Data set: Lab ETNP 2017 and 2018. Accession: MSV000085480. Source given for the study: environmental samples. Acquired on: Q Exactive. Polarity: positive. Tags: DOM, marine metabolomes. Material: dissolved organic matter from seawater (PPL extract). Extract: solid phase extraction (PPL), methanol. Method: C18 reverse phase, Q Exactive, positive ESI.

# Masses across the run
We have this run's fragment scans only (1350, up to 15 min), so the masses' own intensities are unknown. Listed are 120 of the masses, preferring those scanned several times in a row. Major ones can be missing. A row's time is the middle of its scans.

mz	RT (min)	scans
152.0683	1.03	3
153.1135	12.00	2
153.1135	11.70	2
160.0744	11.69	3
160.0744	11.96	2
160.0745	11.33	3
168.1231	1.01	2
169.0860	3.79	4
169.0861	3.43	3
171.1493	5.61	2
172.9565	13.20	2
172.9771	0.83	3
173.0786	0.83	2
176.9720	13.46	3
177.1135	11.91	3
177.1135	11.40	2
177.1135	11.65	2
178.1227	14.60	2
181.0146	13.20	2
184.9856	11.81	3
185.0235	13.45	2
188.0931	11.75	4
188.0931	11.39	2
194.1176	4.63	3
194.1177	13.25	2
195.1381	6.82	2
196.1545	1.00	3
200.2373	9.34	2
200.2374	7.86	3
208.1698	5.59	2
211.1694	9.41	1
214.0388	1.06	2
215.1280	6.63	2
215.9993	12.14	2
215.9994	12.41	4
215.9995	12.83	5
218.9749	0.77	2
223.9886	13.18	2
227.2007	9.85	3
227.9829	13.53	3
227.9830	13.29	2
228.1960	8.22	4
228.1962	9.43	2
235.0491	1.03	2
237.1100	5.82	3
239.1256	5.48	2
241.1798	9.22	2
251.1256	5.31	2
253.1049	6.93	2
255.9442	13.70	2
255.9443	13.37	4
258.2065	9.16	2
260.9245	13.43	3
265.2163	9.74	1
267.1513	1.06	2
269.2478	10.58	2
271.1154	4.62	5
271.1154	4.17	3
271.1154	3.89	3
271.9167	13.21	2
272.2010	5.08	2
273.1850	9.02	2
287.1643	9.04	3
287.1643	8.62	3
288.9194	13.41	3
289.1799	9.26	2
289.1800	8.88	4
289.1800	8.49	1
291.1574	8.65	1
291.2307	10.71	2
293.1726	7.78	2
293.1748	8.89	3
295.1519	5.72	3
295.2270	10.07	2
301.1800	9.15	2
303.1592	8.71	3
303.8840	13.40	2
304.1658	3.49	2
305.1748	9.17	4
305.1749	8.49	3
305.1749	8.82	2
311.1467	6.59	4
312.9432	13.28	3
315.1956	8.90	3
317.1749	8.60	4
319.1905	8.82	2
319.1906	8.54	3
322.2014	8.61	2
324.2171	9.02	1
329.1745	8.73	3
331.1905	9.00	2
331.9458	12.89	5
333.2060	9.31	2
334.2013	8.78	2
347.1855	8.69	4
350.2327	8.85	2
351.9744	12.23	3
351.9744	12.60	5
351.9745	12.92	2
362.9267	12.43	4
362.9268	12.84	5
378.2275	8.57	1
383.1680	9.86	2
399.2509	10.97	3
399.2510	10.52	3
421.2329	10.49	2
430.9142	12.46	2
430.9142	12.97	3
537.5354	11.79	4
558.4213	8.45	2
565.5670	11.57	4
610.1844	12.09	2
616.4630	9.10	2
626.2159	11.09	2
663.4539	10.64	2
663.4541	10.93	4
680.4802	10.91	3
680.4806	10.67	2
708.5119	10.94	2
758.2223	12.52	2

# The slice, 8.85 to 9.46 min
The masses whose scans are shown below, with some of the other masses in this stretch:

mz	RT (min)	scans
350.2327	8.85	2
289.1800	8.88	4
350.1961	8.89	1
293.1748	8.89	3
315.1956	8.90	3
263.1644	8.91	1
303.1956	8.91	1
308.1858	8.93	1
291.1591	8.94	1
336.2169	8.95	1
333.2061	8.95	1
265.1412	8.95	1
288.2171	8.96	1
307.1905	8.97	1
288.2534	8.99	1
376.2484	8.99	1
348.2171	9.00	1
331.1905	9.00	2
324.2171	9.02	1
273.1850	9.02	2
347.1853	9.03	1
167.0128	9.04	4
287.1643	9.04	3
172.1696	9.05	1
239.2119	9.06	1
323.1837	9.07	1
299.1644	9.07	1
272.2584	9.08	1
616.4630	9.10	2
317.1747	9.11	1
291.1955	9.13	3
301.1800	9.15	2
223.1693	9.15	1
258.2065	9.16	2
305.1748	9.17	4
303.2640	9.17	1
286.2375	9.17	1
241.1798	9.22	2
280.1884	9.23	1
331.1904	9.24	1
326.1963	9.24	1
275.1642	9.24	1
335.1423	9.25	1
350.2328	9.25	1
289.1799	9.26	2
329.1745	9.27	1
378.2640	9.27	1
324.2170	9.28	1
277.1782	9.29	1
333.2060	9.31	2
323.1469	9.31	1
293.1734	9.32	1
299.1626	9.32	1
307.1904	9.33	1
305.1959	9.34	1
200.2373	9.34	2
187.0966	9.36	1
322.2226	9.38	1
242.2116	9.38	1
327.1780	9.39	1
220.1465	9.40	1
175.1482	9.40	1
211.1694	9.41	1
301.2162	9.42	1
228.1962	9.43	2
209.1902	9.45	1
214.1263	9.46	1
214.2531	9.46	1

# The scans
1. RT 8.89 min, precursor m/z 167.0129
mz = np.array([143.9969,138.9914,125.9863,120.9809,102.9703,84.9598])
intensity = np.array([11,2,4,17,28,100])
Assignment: Reads as inorganic or metal-containing ion.

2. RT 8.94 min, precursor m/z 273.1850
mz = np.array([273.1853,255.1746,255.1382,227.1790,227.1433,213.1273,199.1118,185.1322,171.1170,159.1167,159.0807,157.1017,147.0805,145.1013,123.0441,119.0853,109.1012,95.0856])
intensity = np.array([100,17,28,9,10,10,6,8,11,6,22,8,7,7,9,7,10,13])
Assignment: Ion formula C18H25O2+; adduct and structure open.
Assigned peaks: 95.0856: C7H11+ | 109.1012: C8H13+ | 119.0853: C9H11+ | 123.0441: C7H7O2+ | 145.1013: C11H13+ | 147.0805: C10H11O+ | 157.1017: C12H13+ | 159.0807: C11H11O+ | 159.1167: C12H15+ | 171.1170: C13H15+ | 185.1322: C14H17+ | 199.1118: C14H15O+ | 213.1273: C15H17O+ | 227.1433: C16H19O+ | 227.1790: C17H23+ | 255.1746: C18H23O+ | 273.1853: C18H25O2+ precursor

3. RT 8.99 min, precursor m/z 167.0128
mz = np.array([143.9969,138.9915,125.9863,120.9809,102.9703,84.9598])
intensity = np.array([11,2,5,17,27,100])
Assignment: Reads as inorganic or metal-containing ion.

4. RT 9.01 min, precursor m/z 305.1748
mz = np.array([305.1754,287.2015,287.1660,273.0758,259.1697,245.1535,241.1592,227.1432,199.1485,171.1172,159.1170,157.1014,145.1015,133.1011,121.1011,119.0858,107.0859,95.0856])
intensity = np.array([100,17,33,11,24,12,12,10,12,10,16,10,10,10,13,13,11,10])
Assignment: Ion formula C18H25O4+; adduct and structure open.
Assigned peaks: 95.0856: C7H11+ | 107.0859: C8H11+ | 119.0858: C9H11+ | 121.1011: C9H13+ | 133.1011: C10H13+ | 145.1015: C11H13+ | 157.1014: C12H13+ | 159.1170: C12H15+ | 171.1172: C13H15+ | 199.1485: C15H19+ | 227.1432: C16H19O+ | 241.1592: C17H21O+ | 245.1535: C16H21O2+ | 259.1697: C17H23O2+ | 305.1754: C18H25O4+ precursor

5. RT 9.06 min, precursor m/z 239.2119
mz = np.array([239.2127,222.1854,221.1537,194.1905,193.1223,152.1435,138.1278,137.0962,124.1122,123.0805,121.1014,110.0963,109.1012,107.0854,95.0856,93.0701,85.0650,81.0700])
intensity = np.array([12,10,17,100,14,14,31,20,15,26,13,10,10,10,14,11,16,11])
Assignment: Ion formula C14H27N2O+; adduct and structure open.
Assigned peaks: 81.0700: C6H9+ | 85.0650: C5H9O+ | 93.0701: C7H9+ | 95.0856: C7H11+ | 107.0854: C8H11+ | 109.1012: C8H13+ | 110.0963: C7H12N+ | 121.1014: C9H13+ | 123.0805: C8H11O+ | 124.1122: C8H14N+ | 137.0962: C9H13O+ | 138.1278: C9H16N+ | 152.1435: C10H18N+ | 194.1905: C13H24N+ | 222.1854: C14H24NO+ | 239.2127: C14H27N2O+ precursor

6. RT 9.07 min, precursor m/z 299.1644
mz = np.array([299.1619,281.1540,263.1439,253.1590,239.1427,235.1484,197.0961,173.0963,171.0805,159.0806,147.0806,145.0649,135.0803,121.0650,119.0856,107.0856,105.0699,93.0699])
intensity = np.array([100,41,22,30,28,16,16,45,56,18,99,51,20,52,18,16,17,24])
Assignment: Level 3: related to the [M+H-H2O]+ ion of prednisolone, CC12C=CC(=O)C=C1CCC1C2C(O)CC2(C)C1CCC2(O)C(=O)CO, with -C2H4O (-44.0262 Da). That gives C19H23O3+. The formula is firmer than the structure.
Assigned peaks: 93.0699: C7H9+ | 105.0699: C8H9+ | 107.0856: C8H11+ | 119.0856: C9H11+ | 121.0650: C8H9O+ | 135.0803: C9H11O+ | 145.0649: C10H9O+ | 147.0806: C10H11O+ | 159.0806: C11H11O+ | 171.0805: C12H11O+ | 173.0963: C12H13O+ | 197.0961: C14H13O+ | 235.1484: C18H19+ | 239.1427: C17H19O+ | 263.1439: C19H19O+ | 281.1540: C19H21O2+ | 299.1619: C19H23O3+ precursor

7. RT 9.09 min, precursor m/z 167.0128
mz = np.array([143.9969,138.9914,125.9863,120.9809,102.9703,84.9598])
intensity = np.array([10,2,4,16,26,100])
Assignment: Reads as inorganic or metal-containing ion.

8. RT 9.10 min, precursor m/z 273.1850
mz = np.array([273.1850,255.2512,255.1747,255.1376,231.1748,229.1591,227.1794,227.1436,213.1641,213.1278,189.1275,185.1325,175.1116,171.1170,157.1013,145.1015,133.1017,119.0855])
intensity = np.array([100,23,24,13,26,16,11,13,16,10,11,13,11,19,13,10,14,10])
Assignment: Ion formula C18H25O2+; adduct and structure open.
Assigned peaks: 119.0855: C9H11+ | 133.1017: C10H13+ | 145.1015: C11H13+ | 157.1013: C12H13+ | 171.1170: C13H15+ | 175.1116: C12H15O+ | 185.1325: C14H17+ | 189.1275: C13H17O+ | 213.1278: C15H17O+ | 213.1641: C16H21+ | 227.1436: C16H19O+ | 227.1794: C17H23+ | 229.1591: C16H21O+ | 231.1748: C16H23O+ | 255.1747: C18H23O+ | 273.1850: C18H25O2+ precursor

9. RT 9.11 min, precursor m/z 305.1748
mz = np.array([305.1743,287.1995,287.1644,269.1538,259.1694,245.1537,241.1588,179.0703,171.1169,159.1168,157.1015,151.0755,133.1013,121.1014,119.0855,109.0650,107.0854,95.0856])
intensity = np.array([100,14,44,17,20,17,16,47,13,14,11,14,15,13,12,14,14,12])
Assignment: Ion formula C18H25O4+; adduct and structure open.
Assigned peaks: 95.0856: C7H11+ | 107.0854: C8H11+ | 109.0650: C7H9O+ | 119.0855: C9H11+ | 121.1014: C9H13+ | 133.1013: C10H13+ | 151.0755: C9H11O2+ | 157.1015: C12H13+ | 159.1168: C12H15+ | 171.1169: C13H15+ | 179.0703: C10H11O3+ | 241.1588: C17H21O+ | 245.1537: C16H21O2+ | 259.1694: C17H23O2+ | 269.1538: C18H21O2+ | 287.1644: C18H23O3+ | 305.1743: C18H25O4+ precursor

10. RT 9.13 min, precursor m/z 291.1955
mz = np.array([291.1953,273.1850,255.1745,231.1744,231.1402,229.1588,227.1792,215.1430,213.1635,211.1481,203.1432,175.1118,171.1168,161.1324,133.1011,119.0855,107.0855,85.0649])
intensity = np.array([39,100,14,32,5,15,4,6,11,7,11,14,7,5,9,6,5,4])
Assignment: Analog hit: androstanedione | CC12CCC3C(CCC4CC(=O)CCC43C)C1CCC2=O | [M+H]+ | delta +1.9793 | +O -CH2. Ion C18H27O3+, neutral C18H26O3. The scaffold is a hypothesis.
Assigned peaks: 107.0855: C8H11+ | 119.0855: C9H11+ | 133.1011: C10H13+ | 161.1324: C12H17+ | 171.1168: C13H15+ | 175.1118: C12H15O+ | 203.1432: C14H19O+ | 211.1481: C16H19+ | 213.1635: C16H21+ | 215.1430: C15H19O+ | 227.1792: C17H23+ | 229.1588: C16H21O+ | 231.1744: C16H23O+ | 255.1745: C18H23O+ | 273.1850: C18H25O2+ | 291.1953: C18H27O3+ precursor

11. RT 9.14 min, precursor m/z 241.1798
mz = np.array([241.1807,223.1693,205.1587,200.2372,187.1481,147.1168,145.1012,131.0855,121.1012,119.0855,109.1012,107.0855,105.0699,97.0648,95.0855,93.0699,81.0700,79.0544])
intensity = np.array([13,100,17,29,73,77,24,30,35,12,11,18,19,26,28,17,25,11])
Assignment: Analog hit: FA 18:2;O | [M+H]+ | delta -56.0626 | -C4H8. Formula C14H24O3, [M+H]+. Probably C4H8 fewer (shorter chain); the site is not known. The link is tentative.
Assigned peaks: 79.0544: C6H7+ | 81.0700: C6H9+ | 93.0699: C7H9+ | 95.0855: C7H11+ | 97.0648: C6H9O+ | 105.0699: C8H9+ | 107.0855: C8H11+ | 109.1012: C8H13+ | 119.0855: C9H11+ | 121.1012: C9H13+ | 131.0855: C10H11+ | 145.1012: C11H13+ | 147.1168: C11H15+ | 187.1481: C14H19+ | 205.1587: C14H21O+ | 223.1693: C14H23O2+ | 241.1807: C14H25O3+ precursor

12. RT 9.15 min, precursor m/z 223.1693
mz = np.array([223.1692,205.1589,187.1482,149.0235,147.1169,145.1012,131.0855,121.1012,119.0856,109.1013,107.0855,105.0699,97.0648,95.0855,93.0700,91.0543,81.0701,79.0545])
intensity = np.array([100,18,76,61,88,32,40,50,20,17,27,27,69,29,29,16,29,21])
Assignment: Appears at about the same time as scan 11, and the two masses fit one molecule, C14H24O3, as [M+H]+ there and [M+H-H2O]+ here. So this ion is probably C14H23O2+.
Assigned peaks: 79.0545: C6H7+ | 81.0701: C6H9+ | 91.0543: C7H7+ | 93.0700: C7H9+ | 95.0855: C7H11+ | 97.0648: C6H9O+ | 105.0699: C8H9+ | 107.0855: C8H11+ | 109.1013: C8H13+ | 119.0856: C9H11+ | 121.1012: C9H13+ | 145.1012: C11H13+ | 147.1169: C11H15+ | 187.1482: C14H19+ | 205.1589: C14H21O+ | 223.1692: C14H23O2+ precursor

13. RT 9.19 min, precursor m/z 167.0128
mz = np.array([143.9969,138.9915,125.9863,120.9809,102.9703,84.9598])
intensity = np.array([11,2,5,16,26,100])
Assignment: Reads as inorganic or metal-containing ion.

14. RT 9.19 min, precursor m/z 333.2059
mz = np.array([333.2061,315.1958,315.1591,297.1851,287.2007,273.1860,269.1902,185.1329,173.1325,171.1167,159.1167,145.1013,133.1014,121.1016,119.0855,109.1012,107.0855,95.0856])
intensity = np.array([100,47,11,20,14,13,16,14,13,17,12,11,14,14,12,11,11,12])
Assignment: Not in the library, but it fragments like 3,8,12,16-tetramethyl-7,18-dioxatricyclo[13.3.0.06,8]octadeca-2,11,15-trien-17-one (CC1=CCCC2(C)OC2CCC(C)=CC2OC(=O)C(C)=C2CC1) offset by +15.9949 = +O. Ion C20H29O4+, neutral C20H28O4. The link is tentative.
Assigned peaks: 95.0856: C7H11+ | 107.0855: C8H11+ | 109.1012: C8H13+ | 119.0855: C9H11+ | 121.1016: C9H13+ | 133.1014: C10H13+ | 145.1013: C11H13+ | 159.1167: C12H15+ | 171.1167: C13H15+ | 173.1325: C13H17+ | 185.1329: C14H17+ | 269.1902: C19H25O+ | 273.1860: C18H25O2+ | 287.2007: C19H27O2+ | 297.1851: C20H25O2+ | 315.1958: C20H27O3+ | 333.2061: C20H29O4+ precursor

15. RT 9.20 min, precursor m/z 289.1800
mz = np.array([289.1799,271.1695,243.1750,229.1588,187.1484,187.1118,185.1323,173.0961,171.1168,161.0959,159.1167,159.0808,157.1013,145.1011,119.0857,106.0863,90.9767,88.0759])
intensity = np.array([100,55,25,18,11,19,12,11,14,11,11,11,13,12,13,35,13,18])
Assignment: Ion formula C18H25O3+; adduct and structure open.
Candidates for C18H24O3 [M+H]+, with the chance of each: 7% CC(=O)C=CC=C(C)C=CC1=C(C)C(=O)C(O)CC1(C)C | 3% Hynapene B, CC1=C(C=CC=CC(=O)O)C2C(C)CC(C)CC2CC1=O | 90% not listed
Assigned peaks: 119.0857: C9H11+ | 145.1011: C11H13+ | 157.1013: C12H13+ | 159.0808: C11H11O+ | 159.1167: C12H15+ | 161.0959: C11H13O+ | 171.1168: C13H15+ | 173.0961: C12H13O+ | 185.1323: C14H17+ | 187.1118: C13H15O+ | 187.1484: C14H19+ | 229.1588: C16H21O+ | 243.1750: C17H23O+ | 271.1695: C18H23O2+ | 289.1799: C18H25O3+ precursor

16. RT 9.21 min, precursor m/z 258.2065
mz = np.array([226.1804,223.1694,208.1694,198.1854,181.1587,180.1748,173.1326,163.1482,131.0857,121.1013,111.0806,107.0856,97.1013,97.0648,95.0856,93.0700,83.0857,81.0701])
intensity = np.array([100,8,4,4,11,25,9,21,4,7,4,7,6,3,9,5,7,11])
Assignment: Ion formula C14H28NO3+; adduct and structure open. Likely class: Fatty Acyls.
Assigned peaks: 81.0701: C6H9+ | 83.0857: C6H11+ | 93.0700: C7H9+ | 95.0856: C7H11+ | 97.1013: C7H13+ | 107.0856: C8H11+ | 121.1013: C9H13+ | 163.1482: C12H19+ | 173.1326: C13H17+ | 180.1748: C12H22N+ | 181.1587: C12H21O+ | 198.1854: C12H24NO+ | 208.1694: C13H22NO+ | 223.1694: C14H23O2+ | 226.1804: C13H24NO2+

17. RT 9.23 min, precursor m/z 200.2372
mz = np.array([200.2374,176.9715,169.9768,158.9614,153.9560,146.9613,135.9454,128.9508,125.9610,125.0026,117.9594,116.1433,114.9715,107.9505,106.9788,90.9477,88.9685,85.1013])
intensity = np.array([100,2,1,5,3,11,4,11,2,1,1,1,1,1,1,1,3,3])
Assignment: Tentative composition C13H30N+. The call may need more than this one scan.

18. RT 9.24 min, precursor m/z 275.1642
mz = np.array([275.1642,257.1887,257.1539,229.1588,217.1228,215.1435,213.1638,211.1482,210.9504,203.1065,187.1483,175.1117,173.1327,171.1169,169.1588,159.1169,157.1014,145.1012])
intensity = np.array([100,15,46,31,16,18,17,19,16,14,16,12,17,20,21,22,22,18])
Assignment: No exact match. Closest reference: parthenolide, C=C1C(=O)OC2C1CCC(C)=CCCC1(C)OC21 ([M+H]+ 249.1485), shifted by +26.0157 (+C2H2). That gives C17H22O3 ([M+H]+). The formula is firmer than the structure.
Assigned peaks: 145.1012: C11H13+ | 157.1014: C12H13+ | 159.1169: C12H15+ | 171.1169: C13H15+ | 173.1327: C13H17+ | 175.1117: C12H15O+ | 187.1483: C14H19+ | 203.1065: C13H15O2+ | 211.1482: C16H19+ | 213.1638: C16H21+ | 215.1435: C15H19O+ | 217.1228: C14H17O2+ | 229.1588: C16H21O+ | 257.1539: C17H21O2+ | 275.1642: C17H23O3+ precursor

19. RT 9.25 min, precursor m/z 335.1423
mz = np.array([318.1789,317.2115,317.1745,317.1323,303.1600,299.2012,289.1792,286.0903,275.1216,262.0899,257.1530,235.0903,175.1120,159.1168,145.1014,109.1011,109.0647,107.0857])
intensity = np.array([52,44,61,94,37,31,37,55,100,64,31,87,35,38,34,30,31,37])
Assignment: Losses from the precursor: H2O to 317.1323, C2H4O2 to 275.1216. Ranked ion formulas (unconfirmed): C17H23N2O3S+, score 0.72. Top candidate: [M+H]+ of C17H22N2O3S. If C17H23N2O3S+: assigned product ions: 317.1323 C17H21N2O2S+, 286.0903 C16H16NO2S+, 275.1216 C15H19N2OS+, 262.0899 C14H16NO2S+, 257.1530 C17H21O2+, 235.0903 C12H15N2OS+, 175.1120 C12H15O+, 159.1168 C12H15+, 145.1014 C11H13+, 109.1011 C8H13+, 109.0647 C7H9O+, 107.0857 C8H11+.

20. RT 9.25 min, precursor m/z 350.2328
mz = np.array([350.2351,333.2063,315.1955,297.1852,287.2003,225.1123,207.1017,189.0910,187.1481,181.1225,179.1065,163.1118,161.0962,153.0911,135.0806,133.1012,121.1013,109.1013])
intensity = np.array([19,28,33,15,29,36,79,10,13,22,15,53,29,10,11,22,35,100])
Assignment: C20H32NO4+; most likely C20H28O4 as [M+NH4]+. No structure assigned.
Assigned peaks: 109.1013: C8H13+ | 121.1013: C9H13+ | 133.1012: C10H13+ | 135.0806: C9H11O+ | 153.0911: C9H13O2+ | 161.0962: C11H13O+ | 163.1118: C11H15O+ | 179.1065: C11H15O2+ | 181.1225: C11H17O2+ | 187.1481: C14H19+ | 189.0910: C12H13O2+ | 207.1017: C12H15O3+ | 225.1123: C12H17O4+ | 287.2003: C19H27O2+ | 297.1852: C20H25O2+ | 315.1955: C20H27O3+ | 333.2063: C20H29O4+ | 350.2351: C20H32NO4+ precursor

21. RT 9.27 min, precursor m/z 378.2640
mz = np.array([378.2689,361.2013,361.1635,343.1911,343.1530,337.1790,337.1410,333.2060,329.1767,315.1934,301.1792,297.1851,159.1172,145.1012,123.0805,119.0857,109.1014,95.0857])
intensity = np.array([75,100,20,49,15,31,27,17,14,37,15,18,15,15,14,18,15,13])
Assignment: Losses from the precursor: C2H7N to 333.2060. By mass alone: 159.1172 C12H15+, 145.1012 C11H13+, 123.0805 C8H11O+, 119.0857 C9H11+, 109.1014 C8H13+, 95.0857 C7H11+.

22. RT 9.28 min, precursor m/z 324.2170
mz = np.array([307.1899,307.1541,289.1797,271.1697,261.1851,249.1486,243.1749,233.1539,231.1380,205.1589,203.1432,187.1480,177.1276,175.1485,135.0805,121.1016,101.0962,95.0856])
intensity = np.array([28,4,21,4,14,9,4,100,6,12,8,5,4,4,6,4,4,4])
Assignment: C18H30NO4+; most likely C18H26O4 as [M+NH4]+. No structure assigned.
Assigned peaks: 101.0962: C6H13O+ | 135.0805: C9H11O+ | 187.1480: C14H19+ | 203.1432: C14H19O+ | 205.1589: C14H21O+ | 231.1380: C15H19O2+ | 233.1539: C15H21O2+ | 243.1749: C17H23O+ | 249.1486: C15H21O3+ | 261.1851: C17H25O2+ | 289.1797: C18H25O3+ | 307.1899: C18H27O4+

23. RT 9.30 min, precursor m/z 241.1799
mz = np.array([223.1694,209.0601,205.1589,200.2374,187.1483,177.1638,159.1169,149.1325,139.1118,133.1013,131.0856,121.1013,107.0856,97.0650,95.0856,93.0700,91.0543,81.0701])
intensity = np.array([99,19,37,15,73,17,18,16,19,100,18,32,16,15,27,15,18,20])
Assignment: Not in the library, but it fragments like FA 18:2;O offset by -56.0626 = -C4H8. That gives C14H24O3 ([M+H]+). The formula is firmer than the structure.
Assigned peaks: 81.0701: C6H9+ | 91.0543: C7H7+ | 93.0700: C7H9+ | 95.0856: C7H11+ | 97.0650: C6H9O+ | 107.0856: C8H11+ | 121.1013: C9H13+ | 131.0856: C10H11+ | 139.1118: C9H15O+ | 149.1325: C11H17+ | 159.1169: C12H15+ | 177.1638: C13H21+ | 187.1483: C14H19+ | 205.1589: C14H21O+ | 223.1694: C14H23O2+

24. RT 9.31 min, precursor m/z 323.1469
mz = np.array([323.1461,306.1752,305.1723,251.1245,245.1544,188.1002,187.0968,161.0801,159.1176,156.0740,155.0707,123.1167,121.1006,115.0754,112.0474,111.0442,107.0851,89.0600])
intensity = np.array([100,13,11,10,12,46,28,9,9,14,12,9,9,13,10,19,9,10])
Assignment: C15H24NaO6+; most likely C15H24O6 as [M+Na]+. No structure assigned. A better scan would help confirm this.
Assigned peaks: 89.0600: C4H9O2+ | 107.0851: C8H11+ | 111.0442: C6H7O2+ | 115.0754: C6H11O2+ | 121.1006: C9H13+ | 123.1167: C9H15+ | 155.0707: C8H11O3+ | 159.1176: C12H15+ | 161.0801: C7H13O4+ | 187.0968: C9H15O4+ | 323.1461: C15H24NaO6+ precursor

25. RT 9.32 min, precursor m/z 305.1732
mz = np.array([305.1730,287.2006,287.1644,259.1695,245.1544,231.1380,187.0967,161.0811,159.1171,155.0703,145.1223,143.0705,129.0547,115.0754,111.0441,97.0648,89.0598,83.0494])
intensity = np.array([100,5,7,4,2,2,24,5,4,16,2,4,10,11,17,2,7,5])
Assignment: C16H26NaO4+; most likely C16H26O4 as [M+Na]+. No structure assigned. Another ion of the same compound would help confirm this.
Assigned peaks: 83.0494: C5H7O+ | 97.0648: C6H9O+ | 111.0441: C6H7O2+ | 115.0754: C6H11O2+ | 129.0547: C6H9O3+ | 143.0705: C7H11O3+ | 145.1223: C8H17O2+ | 155.0703: C8H11O3+ | 159.1171: C12H15+ | 161.0811: C7H13O4+ | 187.0967: C9H15O4+ | 231.1380: C15H19O2+ | 245.1544: C16H21O2+ | 305.1730: C16H26NaO4+ precursor

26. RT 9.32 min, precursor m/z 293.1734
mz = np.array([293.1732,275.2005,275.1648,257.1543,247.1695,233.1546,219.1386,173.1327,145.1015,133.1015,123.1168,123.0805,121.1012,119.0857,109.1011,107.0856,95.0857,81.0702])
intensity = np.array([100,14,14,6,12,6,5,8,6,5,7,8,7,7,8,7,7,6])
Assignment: By mass alone: 173.1327 C13H17+, 145.1015 C11H13+, 133.1015 C10H13+, 123.1168 C9H15+, 123.0805 C8H11O+, 121.1012 C9H13+, 119.0857 C9H11+, 109.1011 C8H13+, 107.0856 C8H11+, 95.0857 C7H11+, 81.0702 C6H9+.

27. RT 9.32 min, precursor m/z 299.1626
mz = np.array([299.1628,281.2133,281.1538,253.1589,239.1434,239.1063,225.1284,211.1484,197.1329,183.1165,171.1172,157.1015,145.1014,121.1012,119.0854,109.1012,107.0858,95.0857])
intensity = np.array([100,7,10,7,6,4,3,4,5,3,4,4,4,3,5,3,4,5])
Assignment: By mass alone: 171.1172 C13H15+, 157.1015 C12H13+, 145.1014 C11H13+, 121.1012 C9H13+, 119.0854 C9H11+, 109.1012 C8H13+, 107.0858 C8H11+, 95.0857 C7H11+.

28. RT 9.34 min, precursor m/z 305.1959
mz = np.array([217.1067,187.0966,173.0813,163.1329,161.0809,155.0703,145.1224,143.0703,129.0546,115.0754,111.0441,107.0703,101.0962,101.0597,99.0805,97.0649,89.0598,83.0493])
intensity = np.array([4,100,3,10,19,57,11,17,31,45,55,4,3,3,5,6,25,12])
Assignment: C15H29O6+; most likely C15H28O6 as [M+H]+. No structure assigned.
Assigned peaks: 83.0493: C5H7O+ | 89.0598: C4H9O2+ | 97.0649: C6H9O+ | 99.0805: C6H11O+ | 111.0441: C6H7O2+ | 115.0754: C6H11O2+ | 129.0546: C6H9O3+ | 143.0703: C7H11O3+ | 145.1224: C8H17O2+ | 155.0703: C8H11O3+ | 161.0809: C7H13O4+ | 163.1329: C8H19O3+ | 187.0966: C9H15O4+ | 217.1067: C10H17O5+

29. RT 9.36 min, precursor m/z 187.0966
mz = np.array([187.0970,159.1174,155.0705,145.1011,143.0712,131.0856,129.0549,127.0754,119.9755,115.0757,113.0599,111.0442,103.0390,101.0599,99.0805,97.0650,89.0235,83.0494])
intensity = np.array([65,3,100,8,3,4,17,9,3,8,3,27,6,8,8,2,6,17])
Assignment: C9H15O4+; most likely C9H14O4 as [M+H]+. No structure assigned.
Assigned peaks: 83.0494: C5H7O+ | 89.0235: C3H5O3+ | 99.0805: C6H11O+ | 101.0599: C5H9O2+ | 103.0390: C4H7O3+ | 111.0442: C6H7O2+ | 115.0757: C6H11O2+ | 127.0754: C7H11O2+ | 129.0549: C6H9O3+ | 155.0705: C8H11O3+ | 187.0970: C9H15O4+ precursor

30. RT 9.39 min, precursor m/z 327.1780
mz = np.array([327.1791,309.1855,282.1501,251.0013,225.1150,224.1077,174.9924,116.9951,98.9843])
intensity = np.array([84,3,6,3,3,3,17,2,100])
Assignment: Appears at about the same time as scan 28, and the two masses fit one molecule, C15H28O6, as [M+H]+ there and [M+Na]+ here. Tentatively 6-oxo-6-[2-(2-pentoxyethoxy)ethoxy]hexanoic acid, CCCCCOCCOCCOC(=O)CCCCC(=O)O or a related isomer (C15H28O6, [M+Na]+). Another ion of the same compound would help confirm this.

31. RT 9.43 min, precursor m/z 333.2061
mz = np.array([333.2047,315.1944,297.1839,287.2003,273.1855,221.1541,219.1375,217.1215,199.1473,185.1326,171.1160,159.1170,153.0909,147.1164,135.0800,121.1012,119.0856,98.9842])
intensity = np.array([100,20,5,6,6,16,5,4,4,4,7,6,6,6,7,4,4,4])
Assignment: Appears at about the same time as scan 20, and the two masses fit one molecule, C20H28O4, as [M+NH4]+ there and [M+H]+ here. That would make the ion C20H29O4+.
Assigned peaks: 119.0856: C9H11+ | 121.1012: C9H13+ | 135.0800: C9H11O+ | 147.1164: C11H15+ | 153.0909: C9H13O2+ | 159.1170: C12H15+ | 171.1160: C13H15+ | 185.1326: C14H17+ | 219.1375: C14H19O2+ | 221.1541: C14H21O2+ | 273.1855: C18H25O2+ | 287.2003: C19H27O2+ | 333.2047: C20H29O4+ precursor

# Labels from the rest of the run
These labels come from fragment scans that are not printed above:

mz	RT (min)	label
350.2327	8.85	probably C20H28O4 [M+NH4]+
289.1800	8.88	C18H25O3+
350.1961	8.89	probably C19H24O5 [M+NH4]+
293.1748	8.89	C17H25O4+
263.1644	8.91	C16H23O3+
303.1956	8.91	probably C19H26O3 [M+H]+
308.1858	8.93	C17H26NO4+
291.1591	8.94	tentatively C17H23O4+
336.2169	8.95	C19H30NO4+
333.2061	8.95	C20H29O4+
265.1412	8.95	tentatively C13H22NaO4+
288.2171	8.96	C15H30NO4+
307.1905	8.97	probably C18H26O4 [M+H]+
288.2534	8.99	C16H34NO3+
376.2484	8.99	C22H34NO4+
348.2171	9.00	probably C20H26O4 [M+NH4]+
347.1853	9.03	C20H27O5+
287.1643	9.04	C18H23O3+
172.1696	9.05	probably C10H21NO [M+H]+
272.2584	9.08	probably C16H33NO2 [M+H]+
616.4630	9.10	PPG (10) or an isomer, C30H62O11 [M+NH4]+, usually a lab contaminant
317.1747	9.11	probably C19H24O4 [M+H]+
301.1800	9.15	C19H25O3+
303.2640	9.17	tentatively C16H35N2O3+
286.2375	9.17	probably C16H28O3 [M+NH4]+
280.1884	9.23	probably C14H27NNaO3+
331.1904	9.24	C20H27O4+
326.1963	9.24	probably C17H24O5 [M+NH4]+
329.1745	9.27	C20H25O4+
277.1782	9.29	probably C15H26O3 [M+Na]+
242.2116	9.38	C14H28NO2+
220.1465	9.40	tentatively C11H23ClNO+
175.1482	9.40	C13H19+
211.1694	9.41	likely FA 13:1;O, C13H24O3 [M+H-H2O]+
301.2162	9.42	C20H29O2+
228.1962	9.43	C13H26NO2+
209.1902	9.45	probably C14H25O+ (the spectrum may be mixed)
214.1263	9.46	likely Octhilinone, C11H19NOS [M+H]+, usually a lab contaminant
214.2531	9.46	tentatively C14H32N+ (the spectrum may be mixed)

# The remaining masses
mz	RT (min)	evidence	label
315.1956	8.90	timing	probably [M+H-H2O]+ of the molecule that gives 350.2327 (C20H28O4)
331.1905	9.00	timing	probably [M+H]+ of the molecule that gives 348.2171 (C20H26O4)
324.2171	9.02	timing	probably [M+NH4]+ of the molecule that gives 307.1905 (C18H26O4)
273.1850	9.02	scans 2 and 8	C18H25O2+
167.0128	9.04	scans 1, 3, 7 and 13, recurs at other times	probably an inorganic or metal-containing ion (perhaps background, or a peak's tail)
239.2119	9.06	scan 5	C14H27N2O+
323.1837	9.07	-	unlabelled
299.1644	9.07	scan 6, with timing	probably [M+H-H2O]+ of the molecule that gives 317.1747 (C19H24O4)
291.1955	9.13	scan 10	probably C18H26O3 [M+H]+
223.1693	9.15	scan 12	C14H23O2+
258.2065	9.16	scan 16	C14H28NO3+
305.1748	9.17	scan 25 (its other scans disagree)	probably C16H26O4 [M+Na]+
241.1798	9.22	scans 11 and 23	probably C14H24O3 [M+H]+
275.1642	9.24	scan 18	probably C17H22O3 [M+H]+
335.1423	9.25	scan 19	unlabelled
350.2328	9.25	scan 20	probably C20H28O4 [M+NH4]+
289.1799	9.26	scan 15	C18H25O3+
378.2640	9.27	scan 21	unlabelled
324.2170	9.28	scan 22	probably C18H26O4 [M+NH4]+
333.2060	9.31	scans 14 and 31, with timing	probably [M+H]+ of the molecule that gives 350.2328 (C20H28O4)
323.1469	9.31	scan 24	probably C15H24O6 [M+Na]+
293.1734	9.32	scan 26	unlabelled
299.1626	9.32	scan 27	unlabelled
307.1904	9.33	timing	probably [M+H]+ of the molecule that gives 324.2170 (C18H26O4)
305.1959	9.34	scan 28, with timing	probably [M+H]+ of the molecule that gives 327.1780 (C15H28O6), usually a lab contaminant
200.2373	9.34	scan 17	tentatively C13H30N+
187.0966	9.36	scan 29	probably C9H14O4 [M+H]+
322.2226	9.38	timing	probably [M+NH4]+ of the molecule that gives 327.1780 (C15H28O6), usually a lab contaminant
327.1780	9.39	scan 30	tentatively 6-oxo-6-[2-(2-pentoxyethoxy)ethoxy]hexanoic acid or an isomer, C15H28O6 [M+Na]+, usually a lab contaminant

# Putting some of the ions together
- At 8.85 min, 2 masses probably come from one molecule, C20H28O4: 350.2327 [M+NH4]+ and 315.1956 [M+H-H2O]+.
- At 8.97 min, 2 masses probably come from one molecule, C18H26O4: 307.1905 [M+H]+ and 324.2171 [M+NH4]+.
- At 9.00 min, 2 masses probably come from one molecule, C20H26O4: 348.2171 [M+NH4]+ and 331.1905 [M+H]+.
- At 9.11 min, 2 masses probably come from one molecule, C19H24O4: 317.1747 [M+H]+ and 299.1644 [M+H-H2O]+.
- At 9.25 min, 2 masses probably come from one molecule, C20H28O4: 350.2328 [M+NH4]+ and 333.2060 [M+H]+.
- At 9.28 min, 2 masses probably come from one molecule, C18H26O4: 324.2170 [M+NH4]+ and 307.1904 [M+H]+.
- At 9.39 min, 3 masses probably come from one molecule, tentatively 6-oxo-6-[2-(2-pentoxyethoxy)ethoxy]hexanoic acid or an isomer (C15H28O6), usually a lab contaminant: 327.1780 [M+Na]+, 305.1959 [M+H]+ and 322.2226 [M+NH4]+.